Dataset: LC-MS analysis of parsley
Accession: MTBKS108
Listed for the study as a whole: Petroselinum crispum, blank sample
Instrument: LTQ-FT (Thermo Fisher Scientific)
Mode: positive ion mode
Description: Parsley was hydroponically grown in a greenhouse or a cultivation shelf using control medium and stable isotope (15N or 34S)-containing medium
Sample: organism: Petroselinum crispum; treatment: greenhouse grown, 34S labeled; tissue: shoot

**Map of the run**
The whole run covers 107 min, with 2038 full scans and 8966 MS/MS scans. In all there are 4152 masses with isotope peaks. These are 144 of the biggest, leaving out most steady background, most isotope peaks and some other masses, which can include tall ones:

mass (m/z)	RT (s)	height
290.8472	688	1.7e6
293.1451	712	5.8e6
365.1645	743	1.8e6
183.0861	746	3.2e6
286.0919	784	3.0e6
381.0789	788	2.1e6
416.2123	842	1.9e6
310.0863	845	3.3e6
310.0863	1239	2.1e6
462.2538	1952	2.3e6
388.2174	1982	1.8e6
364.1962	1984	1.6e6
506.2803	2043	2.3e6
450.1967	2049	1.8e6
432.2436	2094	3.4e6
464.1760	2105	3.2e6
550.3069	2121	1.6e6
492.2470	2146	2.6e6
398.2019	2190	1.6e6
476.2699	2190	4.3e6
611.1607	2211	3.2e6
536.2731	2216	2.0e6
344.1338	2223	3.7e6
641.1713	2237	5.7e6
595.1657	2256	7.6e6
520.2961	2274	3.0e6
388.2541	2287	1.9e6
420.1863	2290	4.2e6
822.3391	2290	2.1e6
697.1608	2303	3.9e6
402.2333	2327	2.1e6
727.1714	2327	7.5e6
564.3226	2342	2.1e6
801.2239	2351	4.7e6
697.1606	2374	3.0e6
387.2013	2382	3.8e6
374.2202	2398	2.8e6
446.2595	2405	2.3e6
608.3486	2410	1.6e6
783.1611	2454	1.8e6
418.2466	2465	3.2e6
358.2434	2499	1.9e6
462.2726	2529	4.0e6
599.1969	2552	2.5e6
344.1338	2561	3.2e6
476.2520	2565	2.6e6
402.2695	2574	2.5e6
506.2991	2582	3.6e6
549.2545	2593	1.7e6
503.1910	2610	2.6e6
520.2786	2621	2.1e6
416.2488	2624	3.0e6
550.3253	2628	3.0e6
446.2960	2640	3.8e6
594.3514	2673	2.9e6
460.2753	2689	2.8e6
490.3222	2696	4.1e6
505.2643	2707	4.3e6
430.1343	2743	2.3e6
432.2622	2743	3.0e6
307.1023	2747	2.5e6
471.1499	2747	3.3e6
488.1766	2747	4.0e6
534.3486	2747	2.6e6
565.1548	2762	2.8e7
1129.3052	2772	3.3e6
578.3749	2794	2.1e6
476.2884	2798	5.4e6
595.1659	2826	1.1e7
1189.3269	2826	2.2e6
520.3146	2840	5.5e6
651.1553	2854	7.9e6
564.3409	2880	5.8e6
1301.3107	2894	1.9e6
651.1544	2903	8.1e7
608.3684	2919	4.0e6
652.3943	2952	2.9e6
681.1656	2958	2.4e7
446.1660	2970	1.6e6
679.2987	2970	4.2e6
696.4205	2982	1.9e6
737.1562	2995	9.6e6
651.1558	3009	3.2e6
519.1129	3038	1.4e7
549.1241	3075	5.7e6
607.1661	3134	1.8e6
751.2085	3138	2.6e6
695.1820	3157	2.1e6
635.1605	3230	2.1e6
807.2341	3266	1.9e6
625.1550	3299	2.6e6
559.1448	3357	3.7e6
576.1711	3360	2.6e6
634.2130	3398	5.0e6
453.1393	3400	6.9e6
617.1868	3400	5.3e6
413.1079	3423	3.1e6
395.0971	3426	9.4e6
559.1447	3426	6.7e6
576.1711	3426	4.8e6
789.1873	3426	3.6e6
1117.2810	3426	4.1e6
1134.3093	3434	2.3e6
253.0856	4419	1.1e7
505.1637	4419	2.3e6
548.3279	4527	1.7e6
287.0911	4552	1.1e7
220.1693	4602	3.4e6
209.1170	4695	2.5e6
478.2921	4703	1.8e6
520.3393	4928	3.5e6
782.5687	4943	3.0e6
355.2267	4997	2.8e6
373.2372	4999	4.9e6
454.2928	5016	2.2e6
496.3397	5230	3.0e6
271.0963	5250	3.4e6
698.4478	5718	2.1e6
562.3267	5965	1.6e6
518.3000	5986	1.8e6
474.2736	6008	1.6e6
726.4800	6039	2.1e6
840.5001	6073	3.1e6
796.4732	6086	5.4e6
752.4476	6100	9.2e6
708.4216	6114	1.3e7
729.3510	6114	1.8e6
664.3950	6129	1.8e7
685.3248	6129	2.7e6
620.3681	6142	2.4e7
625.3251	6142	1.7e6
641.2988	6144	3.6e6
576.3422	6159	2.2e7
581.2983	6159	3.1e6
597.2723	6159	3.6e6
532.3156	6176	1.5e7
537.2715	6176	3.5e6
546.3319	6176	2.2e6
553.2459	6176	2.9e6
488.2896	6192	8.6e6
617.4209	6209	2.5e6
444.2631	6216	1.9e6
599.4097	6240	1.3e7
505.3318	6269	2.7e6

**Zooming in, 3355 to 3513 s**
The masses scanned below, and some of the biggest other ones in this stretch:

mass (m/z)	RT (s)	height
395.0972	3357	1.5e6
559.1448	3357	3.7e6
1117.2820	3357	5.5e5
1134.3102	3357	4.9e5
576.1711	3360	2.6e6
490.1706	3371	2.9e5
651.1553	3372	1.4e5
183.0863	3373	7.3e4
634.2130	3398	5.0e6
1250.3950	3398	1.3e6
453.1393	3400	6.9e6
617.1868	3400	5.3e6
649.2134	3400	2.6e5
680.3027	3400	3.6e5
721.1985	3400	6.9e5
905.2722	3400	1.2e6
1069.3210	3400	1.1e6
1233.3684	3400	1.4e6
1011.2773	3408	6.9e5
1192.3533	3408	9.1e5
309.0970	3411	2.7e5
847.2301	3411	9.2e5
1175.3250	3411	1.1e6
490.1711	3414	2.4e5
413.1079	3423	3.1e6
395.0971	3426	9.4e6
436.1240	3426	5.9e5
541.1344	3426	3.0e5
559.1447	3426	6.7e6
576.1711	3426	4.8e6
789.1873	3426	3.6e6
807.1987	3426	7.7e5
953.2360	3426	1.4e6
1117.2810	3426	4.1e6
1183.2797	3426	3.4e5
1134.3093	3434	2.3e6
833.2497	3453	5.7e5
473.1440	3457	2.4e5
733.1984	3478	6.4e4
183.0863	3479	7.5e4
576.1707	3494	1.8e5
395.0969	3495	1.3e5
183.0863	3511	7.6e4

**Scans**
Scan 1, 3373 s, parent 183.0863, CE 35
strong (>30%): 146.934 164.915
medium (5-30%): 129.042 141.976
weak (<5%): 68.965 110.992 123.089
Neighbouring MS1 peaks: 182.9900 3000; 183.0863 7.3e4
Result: Best ion formula, uncertain: C6H15O6+. A better scan would help confirm this. Much of the strong signal is not assigned to this ion.

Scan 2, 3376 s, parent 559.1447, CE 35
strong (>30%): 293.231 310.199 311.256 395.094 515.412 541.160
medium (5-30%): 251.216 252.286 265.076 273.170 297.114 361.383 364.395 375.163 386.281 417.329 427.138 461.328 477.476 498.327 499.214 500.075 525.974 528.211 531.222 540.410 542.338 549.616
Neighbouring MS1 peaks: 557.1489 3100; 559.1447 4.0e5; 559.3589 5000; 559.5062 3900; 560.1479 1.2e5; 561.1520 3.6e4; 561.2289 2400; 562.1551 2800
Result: Best ion formula, uncertain: C27H27O13+. Much of the strong signal is not assigned to this ion.

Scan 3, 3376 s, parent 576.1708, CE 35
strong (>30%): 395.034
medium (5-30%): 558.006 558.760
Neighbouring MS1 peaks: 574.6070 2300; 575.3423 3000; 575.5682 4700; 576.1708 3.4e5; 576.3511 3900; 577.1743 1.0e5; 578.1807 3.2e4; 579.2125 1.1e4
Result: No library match. Formula candidates: C35H25F3N3S+, score 0.16.

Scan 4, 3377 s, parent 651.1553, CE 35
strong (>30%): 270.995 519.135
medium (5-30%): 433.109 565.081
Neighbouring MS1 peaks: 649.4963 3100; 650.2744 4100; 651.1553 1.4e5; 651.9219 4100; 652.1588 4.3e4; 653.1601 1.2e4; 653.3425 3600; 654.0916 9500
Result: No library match. Formula candidates: C40H28O7P+, score 0.34.

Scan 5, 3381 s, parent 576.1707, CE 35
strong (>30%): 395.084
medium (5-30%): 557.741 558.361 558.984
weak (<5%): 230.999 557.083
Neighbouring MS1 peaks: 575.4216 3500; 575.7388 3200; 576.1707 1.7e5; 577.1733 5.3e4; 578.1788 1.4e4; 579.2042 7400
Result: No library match. Formula candidates: C27H30NO13+, score 0.29.

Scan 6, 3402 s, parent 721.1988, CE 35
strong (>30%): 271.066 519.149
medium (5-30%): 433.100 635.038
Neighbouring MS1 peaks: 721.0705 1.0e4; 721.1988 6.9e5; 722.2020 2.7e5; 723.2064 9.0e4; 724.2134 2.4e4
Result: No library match. Formula candidates: C34H33N4O14+, score 0.10.

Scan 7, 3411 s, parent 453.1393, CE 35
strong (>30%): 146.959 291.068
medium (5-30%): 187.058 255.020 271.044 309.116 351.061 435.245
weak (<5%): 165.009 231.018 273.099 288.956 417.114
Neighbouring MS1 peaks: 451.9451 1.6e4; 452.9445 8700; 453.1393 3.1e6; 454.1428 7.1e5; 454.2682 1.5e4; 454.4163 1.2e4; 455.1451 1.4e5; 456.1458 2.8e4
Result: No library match. Formula candidates: C23H24F2KN2O3+, score 0.29; C23H27FKN2O2S+, score 0.16.

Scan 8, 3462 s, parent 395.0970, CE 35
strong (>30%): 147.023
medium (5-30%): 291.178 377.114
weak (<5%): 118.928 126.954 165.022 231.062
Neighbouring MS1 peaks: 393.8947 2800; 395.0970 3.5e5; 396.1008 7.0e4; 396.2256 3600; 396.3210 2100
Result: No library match. Formula candidates: C13H24NaO10S+, score 0.09.

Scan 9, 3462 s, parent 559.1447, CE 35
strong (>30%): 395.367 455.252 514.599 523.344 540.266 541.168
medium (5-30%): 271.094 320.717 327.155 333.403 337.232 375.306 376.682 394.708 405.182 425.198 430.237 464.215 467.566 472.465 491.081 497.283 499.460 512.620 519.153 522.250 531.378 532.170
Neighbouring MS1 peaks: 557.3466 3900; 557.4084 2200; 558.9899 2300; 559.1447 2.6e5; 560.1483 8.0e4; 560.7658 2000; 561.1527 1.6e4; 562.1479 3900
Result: Best ion formula, uncertain: C27H27O13+. Much of the strong signal is not assigned to this ion.

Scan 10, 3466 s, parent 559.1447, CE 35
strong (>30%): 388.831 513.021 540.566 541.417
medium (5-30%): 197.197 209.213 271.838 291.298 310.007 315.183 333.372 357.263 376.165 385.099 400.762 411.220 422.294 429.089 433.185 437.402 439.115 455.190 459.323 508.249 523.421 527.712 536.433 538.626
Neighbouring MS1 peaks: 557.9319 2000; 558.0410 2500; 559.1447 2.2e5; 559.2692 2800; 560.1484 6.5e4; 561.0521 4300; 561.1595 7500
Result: Best ion formula, uncertain: C27H27O13+. Much of the strong signal is not assigned to this ion.

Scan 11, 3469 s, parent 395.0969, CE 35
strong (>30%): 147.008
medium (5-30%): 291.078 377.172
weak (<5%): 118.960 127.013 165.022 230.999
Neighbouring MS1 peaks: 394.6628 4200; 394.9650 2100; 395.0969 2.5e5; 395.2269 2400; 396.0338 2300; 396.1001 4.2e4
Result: Best ion formula, uncertain: C18H19O10+. Estimated probability 0.59.

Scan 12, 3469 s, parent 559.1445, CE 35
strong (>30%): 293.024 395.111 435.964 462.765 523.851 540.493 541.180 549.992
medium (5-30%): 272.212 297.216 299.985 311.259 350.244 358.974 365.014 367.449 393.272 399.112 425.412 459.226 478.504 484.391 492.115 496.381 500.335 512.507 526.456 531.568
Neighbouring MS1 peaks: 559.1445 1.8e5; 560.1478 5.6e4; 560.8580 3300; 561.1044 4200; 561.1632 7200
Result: Best ion formula, uncertain: C27H27O13+. Much of the strong signal is not assigned to this ion.

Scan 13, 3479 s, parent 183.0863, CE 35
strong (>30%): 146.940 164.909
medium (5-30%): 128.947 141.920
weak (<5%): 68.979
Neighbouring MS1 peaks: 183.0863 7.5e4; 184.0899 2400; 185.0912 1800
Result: Best ion formula, uncertain: C6H15O6+. Much of the strong signal is not assigned to this ion.

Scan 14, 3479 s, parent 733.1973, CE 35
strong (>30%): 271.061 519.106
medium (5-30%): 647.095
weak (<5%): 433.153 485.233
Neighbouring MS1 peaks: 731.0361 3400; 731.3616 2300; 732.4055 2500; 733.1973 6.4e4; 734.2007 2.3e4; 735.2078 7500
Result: Best ion formula, uncertain: C34H37O18+. Estimated probability 0.65.
Fragment ions:
271.061: C15H11O5+

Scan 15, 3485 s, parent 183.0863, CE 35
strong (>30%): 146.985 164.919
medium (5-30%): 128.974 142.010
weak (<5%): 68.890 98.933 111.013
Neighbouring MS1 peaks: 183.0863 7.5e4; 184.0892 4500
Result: Best ion formula, uncertain: C6H15O6+. A better scan would help confirm this. Much of the strong signal is not assigned to this ion.

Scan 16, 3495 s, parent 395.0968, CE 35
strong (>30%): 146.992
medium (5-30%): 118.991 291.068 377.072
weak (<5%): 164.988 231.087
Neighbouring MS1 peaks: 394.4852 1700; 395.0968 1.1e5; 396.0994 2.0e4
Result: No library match. Formula candidates: C20H16FN4O2S+, score 0.28.

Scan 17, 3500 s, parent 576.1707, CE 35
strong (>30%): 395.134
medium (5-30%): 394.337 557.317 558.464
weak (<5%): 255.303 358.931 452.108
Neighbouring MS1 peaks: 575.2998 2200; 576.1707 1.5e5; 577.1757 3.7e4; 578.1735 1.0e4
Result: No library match. Formula candidates: C27H30NO13+, score 0.33.

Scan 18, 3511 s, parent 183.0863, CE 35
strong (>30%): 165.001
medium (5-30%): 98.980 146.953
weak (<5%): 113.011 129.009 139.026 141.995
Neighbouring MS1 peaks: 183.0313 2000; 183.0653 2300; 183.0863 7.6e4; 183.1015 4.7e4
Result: Likely inorganic or metal-containing ion. A better scan would help confirm this. Estimated probability 0.78.

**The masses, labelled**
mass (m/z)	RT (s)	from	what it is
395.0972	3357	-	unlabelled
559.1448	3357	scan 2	tentatively C27H27O13+ (the spectrum may be mixed), which with 1117.2820 and 1134.3102 fits [M+H]+ of C27H26O13
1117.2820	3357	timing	probably [2M+H]+ of the molecule that gives 559.1448 (tentatively C27H26O13)
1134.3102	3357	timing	probably [2M+NH4]+ of the molecule that gives 559.1448 (tentatively C27H26O13)
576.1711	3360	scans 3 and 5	unlabelled
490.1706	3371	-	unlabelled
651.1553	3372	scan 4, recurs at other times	unlabelled (perhaps background, or a peak's tail)
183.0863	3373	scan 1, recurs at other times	tentatively C6H15O6+ (the spectrum may be mixed) (perhaps background, or a peak's tail)
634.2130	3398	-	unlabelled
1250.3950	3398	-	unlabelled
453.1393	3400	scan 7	unlabelled
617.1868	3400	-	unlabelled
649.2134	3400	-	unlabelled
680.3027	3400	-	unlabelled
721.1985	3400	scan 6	unlabelled
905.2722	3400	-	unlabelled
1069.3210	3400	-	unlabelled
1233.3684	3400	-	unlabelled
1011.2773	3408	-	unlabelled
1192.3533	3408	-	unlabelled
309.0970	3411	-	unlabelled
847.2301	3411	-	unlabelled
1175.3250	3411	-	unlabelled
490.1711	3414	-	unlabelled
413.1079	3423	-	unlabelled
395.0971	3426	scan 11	tentatively C18H19O10+
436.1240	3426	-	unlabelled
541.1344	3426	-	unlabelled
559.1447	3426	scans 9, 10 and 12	tentatively C27H27O13+ (the spectrum may be mixed), which with 576.1711 and 1117.2810 fits [M+H]+ of C27H26O13
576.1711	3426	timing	probably [M+NH4]+ of the molecule that gives 559.1447 (tentatively C27H26O13)
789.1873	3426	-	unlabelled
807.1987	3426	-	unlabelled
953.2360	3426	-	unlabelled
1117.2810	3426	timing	probably [2M+H]+ of the molecule that gives 559.1447 (tentatively C27H26O13)
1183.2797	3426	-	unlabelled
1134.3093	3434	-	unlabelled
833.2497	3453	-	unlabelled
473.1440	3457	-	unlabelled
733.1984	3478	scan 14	tentatively C34H37O18+
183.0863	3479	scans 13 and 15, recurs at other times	tentatively C6H15O6+ (the spectrum may be mixed) (perhaps background, or a peak's tail)
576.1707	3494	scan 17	unlabelled
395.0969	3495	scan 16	unlabelled
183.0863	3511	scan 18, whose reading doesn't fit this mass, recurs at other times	unlabelled (perhaps background, or a peak's tail)

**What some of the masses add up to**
- At 3357 s, 3 masses probably come from one molecule, C27H26O13: 559.1448 [M+H]+, 1117.2820 [2M+H]+ and 1134.3102 [2M+NH4]+.
- At 3426 s, 3 masses probably come from one molecule, C27H26O13: 559.1447 [M+H]+, 576.1711 [M+NH4]+ and 1117.2810 [2M+H]+.